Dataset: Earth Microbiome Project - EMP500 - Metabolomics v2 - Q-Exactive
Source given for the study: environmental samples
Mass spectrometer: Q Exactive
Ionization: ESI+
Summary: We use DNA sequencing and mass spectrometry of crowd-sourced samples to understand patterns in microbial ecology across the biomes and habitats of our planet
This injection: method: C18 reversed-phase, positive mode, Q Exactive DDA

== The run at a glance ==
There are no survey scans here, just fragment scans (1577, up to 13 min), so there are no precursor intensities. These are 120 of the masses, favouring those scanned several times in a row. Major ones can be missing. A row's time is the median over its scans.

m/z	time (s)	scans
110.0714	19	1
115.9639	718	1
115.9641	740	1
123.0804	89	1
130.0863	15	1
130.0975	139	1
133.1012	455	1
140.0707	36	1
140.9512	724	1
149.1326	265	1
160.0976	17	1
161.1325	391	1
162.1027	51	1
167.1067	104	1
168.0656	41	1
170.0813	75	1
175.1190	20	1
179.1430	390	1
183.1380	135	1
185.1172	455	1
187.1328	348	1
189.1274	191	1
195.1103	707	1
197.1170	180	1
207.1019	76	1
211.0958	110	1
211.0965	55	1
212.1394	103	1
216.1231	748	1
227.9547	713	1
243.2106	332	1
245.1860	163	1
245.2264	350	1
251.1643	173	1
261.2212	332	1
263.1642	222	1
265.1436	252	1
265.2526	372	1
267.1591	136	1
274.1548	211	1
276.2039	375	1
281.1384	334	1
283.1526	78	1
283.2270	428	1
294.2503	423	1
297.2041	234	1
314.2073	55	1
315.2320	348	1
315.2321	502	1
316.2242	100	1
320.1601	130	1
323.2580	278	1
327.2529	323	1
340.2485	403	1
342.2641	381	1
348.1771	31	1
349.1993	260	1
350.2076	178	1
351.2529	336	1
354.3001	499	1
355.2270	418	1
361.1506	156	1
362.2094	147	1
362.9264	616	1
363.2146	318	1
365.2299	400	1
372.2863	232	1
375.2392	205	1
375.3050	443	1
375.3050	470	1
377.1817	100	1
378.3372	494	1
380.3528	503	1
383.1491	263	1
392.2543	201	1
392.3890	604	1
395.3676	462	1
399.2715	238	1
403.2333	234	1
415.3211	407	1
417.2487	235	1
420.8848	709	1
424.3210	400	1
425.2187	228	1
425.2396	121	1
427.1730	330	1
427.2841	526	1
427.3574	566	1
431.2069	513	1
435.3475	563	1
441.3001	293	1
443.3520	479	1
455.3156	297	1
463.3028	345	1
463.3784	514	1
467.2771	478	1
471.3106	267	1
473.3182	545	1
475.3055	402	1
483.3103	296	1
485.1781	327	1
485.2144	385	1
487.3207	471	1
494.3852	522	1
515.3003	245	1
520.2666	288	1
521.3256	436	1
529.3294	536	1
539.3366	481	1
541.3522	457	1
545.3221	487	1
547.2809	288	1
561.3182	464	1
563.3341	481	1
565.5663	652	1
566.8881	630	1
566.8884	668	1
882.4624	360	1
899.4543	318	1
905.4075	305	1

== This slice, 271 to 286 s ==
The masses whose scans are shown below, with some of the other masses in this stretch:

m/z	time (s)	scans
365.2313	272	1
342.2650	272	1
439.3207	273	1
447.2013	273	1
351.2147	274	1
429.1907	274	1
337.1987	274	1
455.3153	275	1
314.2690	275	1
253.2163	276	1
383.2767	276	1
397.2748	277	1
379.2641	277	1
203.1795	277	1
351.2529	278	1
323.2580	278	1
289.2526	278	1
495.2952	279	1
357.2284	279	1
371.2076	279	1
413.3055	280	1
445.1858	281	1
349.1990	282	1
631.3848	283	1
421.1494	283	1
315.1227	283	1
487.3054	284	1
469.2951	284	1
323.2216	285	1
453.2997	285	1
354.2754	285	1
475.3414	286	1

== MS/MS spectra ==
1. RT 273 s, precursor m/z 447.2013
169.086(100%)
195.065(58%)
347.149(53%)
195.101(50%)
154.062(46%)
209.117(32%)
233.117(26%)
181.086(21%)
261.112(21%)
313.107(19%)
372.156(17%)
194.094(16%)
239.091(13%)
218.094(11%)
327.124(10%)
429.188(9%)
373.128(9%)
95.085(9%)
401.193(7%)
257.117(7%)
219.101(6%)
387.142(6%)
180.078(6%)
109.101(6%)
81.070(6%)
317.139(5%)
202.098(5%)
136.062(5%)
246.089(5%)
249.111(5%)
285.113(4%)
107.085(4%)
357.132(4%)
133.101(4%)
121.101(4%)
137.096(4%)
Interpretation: Peaks explained: 195.065 C10H11O4+, 169.086 C9H13O3+. Ion C24H31O8+, likely [M+H]+ of C24H30O8; structure open. (p = 0.82).
Ranked candidates for C24H30O8 [M+H]+:
- 3,4-dimethyl-5,5-bis(3,4,5-trimethoxyphenyl)oxolan-2-one, COc1cc(C2(c3cc(OC)c(OC)c(OC)c3)OC(=O)C(C)C2C)cc(OC)c1OC, p=0.45
- COc1cc(C2OC3(c4cc(OC)c(OC)c(OC)c4)OC3(C)C2C)cc(OC)c1OC, p=0.08
- not listed, p=0.47

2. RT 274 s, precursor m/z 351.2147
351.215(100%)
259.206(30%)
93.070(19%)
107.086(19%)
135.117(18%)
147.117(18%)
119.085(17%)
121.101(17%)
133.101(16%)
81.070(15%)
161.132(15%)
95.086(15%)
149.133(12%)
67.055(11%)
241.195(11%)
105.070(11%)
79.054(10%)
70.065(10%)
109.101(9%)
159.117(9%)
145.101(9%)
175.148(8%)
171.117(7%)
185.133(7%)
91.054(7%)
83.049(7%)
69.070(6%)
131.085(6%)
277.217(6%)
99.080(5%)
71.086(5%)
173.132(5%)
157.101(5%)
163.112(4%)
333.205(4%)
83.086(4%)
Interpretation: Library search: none. No confident formula. Small ions: 147.117 C11H15+, 119.085 C9H11+, 107.086 C8H11+, 93.070 C7H9+, 81.070 C6H9+.

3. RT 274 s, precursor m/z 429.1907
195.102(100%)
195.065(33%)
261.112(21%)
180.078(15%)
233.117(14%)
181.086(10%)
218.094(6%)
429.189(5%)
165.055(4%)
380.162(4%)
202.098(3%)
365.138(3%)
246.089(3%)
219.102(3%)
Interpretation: Comes out with scan 1, and the two masses fit one molecule, C24H30O8, as [M+H]+ there and [M+H-H2O]+ here. So this ion is probably C24H29O7+.

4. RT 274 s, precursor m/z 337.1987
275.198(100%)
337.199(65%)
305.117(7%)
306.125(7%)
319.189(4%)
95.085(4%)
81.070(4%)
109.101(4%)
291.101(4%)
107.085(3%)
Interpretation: Fragments: 319.189 C17H28NaO4+, 275.198 C16H28NaO2+, 95.085 C7H11+. Ion C17H30NaO5+, likely [M+Na]+ of C17H30O5; structure open. (p = 0.93)

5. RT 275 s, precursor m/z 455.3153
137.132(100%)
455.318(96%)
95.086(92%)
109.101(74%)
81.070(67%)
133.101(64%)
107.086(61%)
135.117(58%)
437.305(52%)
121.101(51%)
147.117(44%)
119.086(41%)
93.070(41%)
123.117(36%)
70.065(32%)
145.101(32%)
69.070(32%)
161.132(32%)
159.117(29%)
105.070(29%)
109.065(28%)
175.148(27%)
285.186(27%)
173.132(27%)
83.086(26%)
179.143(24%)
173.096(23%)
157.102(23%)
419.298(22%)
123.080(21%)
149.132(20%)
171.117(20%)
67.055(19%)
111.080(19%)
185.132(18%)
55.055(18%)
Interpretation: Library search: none. No confident formula. Neutral losses: H2O to 437.305. Small ions: 137.132 C10H17+, 109.101 C8H13+, 107.086 C8H11+, 95.086 C7H11+, 81.070 C6H9+.

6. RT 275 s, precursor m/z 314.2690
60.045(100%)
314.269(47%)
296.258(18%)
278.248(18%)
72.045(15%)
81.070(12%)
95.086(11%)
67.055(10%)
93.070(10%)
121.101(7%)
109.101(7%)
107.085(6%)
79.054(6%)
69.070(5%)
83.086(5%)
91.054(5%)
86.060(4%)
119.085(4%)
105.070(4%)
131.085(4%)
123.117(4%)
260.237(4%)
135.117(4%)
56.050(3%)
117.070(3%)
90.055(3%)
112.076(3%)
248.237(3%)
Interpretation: Peaks explained: 296.258 C18H34NO2+, 95.086 C7H11+, 93.070 C7H9+, 81.070 C6H9+, 67.055 C5H7+, 60.045 C2H6NO+. Level 3: related to the [M+H]+ ion of 3-hydroxyhexadecanoyl glycine, CCCCCCCCCCCCCC(O)CC(=O)NCC(=O)O, with -O (-15.9949 Da). 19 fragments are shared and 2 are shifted. That gives C18H35NO3 ([M+H]+). The link is tentative.

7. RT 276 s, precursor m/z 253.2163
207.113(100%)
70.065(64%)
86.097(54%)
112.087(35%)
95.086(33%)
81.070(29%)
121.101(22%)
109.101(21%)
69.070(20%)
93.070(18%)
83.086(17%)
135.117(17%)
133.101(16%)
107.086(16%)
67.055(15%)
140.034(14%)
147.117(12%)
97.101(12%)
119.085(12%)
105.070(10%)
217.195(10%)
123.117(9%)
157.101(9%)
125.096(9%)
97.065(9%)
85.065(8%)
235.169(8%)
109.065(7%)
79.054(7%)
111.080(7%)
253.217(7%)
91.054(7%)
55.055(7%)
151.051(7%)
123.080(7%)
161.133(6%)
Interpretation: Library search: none. No confident formula. Small ions: 109.101 C8H13+, 95.086 C7H11+, 93.070 C7H9+, 81.070 C6H9+, 69.070 C5H9+.

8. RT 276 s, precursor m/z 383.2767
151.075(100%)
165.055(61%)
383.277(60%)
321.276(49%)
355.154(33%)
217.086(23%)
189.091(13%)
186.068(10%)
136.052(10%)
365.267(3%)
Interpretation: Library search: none. Ranked ion formulas (unconfirmed): C20H40NaO5+ 0.14. Small ions: 151.075 C9H11O2+.

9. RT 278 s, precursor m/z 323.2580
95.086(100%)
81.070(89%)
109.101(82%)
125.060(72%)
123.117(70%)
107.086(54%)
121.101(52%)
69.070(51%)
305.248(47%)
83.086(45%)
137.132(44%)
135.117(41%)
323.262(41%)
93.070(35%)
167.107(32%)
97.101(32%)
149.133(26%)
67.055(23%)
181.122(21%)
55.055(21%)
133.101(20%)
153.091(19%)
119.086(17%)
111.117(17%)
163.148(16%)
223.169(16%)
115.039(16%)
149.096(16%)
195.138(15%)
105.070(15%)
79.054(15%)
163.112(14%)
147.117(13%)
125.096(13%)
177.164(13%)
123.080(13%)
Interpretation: Peaks explained: 95.086 C7H11+, 81.070 C6H9+. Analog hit: FA 18:1 | [M+H-H2O]+ | delta +58.0055 | +C2H2O2. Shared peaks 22, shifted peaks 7. Ion formula C20H35O3+. Treat the relationship as a lead only.

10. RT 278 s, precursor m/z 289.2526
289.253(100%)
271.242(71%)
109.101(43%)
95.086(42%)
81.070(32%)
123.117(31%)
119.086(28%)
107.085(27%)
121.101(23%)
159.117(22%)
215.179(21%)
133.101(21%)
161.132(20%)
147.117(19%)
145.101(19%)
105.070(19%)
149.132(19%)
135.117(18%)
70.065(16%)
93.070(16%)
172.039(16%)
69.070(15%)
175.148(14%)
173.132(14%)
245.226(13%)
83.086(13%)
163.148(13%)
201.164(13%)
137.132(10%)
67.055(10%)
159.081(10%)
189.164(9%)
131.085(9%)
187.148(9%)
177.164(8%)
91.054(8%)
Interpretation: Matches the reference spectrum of FA 20:3: C20H34O2, ion [M+H-H2O]+.

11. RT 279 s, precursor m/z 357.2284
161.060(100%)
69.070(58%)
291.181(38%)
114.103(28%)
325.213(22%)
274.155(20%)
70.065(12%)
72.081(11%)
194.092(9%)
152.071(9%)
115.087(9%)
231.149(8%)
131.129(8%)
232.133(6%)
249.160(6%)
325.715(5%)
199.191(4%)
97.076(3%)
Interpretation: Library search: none. Ranked ion formulas (unconfirmed): C20H29N4O2+ 0.49. Small ions: 152.071 C8H10NO2+, 114.103 C5H12N3+, 72.081 C4H10N+, 70.065 C4H8N+, 69.070 C5H9+.

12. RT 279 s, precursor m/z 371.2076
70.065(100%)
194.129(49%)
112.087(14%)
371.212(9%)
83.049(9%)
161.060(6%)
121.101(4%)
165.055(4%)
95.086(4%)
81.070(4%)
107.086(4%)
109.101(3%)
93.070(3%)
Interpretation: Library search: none. Ranked ion formulas (unconfirmed): C20H27N4O3+ 0.61. Top candidate: [M+H]+ of C20H26N4O3. Assuming C20H27N4O3+: assigned product ions: 194.129 C10H16N3O+, 165.055 C9H9O3+, 161.060 C10H9O2+, 112.087 C5H10N3+, 83.049 C5H7O+, 70.065 C4H8N+.

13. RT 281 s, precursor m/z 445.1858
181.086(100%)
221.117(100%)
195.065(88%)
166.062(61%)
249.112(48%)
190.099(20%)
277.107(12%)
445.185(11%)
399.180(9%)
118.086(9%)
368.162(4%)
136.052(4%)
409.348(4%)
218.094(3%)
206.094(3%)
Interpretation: Assigned product ions: 221.117 C13H17O3+, 195.065 C10H11O4+, 181.086 C10H13O3+. Best ion formula, uncertain: C24H29O8+. (p = 0.80)

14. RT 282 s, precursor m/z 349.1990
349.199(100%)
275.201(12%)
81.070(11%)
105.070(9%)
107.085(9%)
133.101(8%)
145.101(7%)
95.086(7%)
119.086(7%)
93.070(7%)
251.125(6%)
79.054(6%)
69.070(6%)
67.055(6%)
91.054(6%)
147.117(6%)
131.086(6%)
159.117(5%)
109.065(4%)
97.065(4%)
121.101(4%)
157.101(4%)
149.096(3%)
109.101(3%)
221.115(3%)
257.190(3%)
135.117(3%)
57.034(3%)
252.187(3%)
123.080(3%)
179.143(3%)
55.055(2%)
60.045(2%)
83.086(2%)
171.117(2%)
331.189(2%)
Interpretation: Assigned product ions: 275.201 C18H27O2+, 145.101 C11H13+, 107.085 C8H11+, 105.070 C8H9+, 95.086 C7H11+, 81.070 C6H9+. Ion C18H30NaO5+, likely [M+Na]+ of C18H30O5; structure open. (p = 0.80)

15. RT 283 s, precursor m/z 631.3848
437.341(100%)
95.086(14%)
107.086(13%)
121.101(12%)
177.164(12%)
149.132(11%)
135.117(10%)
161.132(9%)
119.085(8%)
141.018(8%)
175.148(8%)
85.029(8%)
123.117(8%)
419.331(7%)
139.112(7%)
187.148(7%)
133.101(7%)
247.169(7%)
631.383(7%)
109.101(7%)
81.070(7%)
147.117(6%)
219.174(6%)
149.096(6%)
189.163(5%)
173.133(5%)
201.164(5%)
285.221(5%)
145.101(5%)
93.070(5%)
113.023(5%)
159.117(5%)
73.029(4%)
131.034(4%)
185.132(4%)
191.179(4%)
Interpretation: Fragments: 437.341 C30H45O2+, 95.086 C7H11+. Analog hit: Monoglucuronylglycyrrhetinic acid | CC1(C(=O)O)CCC2(C)CCC3(C)C(=CC(=O)C4C5(C)CCC(OC6OC(C(=O)O)C(O)C(O)C6O)C(C)(C)C5CCC43C)C2C1 | [M+H]+ | delta -15.9949 | -O. 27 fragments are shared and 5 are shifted. Formula C36H54O9, [M+H]+. Most simply one oxygen fewer (a deoxy form), position undetermined. The link is tentative.

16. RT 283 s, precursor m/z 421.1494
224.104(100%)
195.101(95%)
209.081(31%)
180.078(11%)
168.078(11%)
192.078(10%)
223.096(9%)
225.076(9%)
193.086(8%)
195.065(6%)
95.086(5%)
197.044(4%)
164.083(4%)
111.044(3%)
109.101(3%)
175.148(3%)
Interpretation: Assigned ions: 209.081 C11H13O4+, 195.101 C11H15O3+. Ion C21H25O9+, likely [M+H]+ of C21H24O9; structure open. (p = 0.89).
Ranked candidates for C21H24O9 [M+H]+:
- COc1cc(C(=O)C(C)Oc2c(OC)cc(C(=O)O)cc2OC)cc(OC)c1OC (in silico), p=0.15
- not listed, p=0.85

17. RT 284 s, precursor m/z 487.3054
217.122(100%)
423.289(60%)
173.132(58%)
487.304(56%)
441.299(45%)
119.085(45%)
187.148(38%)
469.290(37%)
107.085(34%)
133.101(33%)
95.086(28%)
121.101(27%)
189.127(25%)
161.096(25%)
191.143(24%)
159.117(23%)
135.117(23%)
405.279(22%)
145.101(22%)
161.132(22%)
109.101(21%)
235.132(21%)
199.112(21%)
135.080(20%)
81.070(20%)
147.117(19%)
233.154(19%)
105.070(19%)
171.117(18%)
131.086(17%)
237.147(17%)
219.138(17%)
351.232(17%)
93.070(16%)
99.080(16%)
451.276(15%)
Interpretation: Fragments: 441.299 C28H41O4+, 423.289 C28H39O3+, 217.122 C14H17O2+, 173.132 C13H17+. Composition C29H43O6+; not identified further. (p = 1.00)

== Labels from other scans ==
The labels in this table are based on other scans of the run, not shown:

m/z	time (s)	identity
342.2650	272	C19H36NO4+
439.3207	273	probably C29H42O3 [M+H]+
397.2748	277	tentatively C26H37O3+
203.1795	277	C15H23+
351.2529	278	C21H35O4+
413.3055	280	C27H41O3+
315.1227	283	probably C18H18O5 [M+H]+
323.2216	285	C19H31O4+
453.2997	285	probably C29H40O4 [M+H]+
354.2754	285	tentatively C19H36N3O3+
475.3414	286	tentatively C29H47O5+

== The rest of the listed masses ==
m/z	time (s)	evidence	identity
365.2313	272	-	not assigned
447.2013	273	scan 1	probably C24H30O8 [M+H]+
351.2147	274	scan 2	not assigned
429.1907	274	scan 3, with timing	probably [M+H-H2O]+ of the molecule that gives 447.2013 (C24H30O8)
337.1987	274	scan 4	probably C17H30O5 [M+Na]+
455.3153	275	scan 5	not assigned
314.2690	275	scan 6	probably C18H35NO3 [M+H]+
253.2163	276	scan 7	not assigned
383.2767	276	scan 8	not assigned
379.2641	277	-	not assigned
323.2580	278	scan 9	C20H35O3+
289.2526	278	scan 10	putatively FA 20:3, C20H34O2 [M+H-H2O]+
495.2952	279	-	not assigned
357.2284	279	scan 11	not assigned
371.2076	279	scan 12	not assigned
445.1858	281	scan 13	tentatively C24H29O8+
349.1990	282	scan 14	probably C18H30O5 [M+Na]+
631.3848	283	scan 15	probably C36H54O9 [M+H]+
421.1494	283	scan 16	probably C21H24O9 [M+H]+
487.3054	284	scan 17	C29H43O6+
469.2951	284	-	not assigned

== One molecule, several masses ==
- At 273 s, 2 masses probably come from one molecule, C24H30O8: 447.2013 [M+H]+ and 429.1907 [M+H-H2O]+.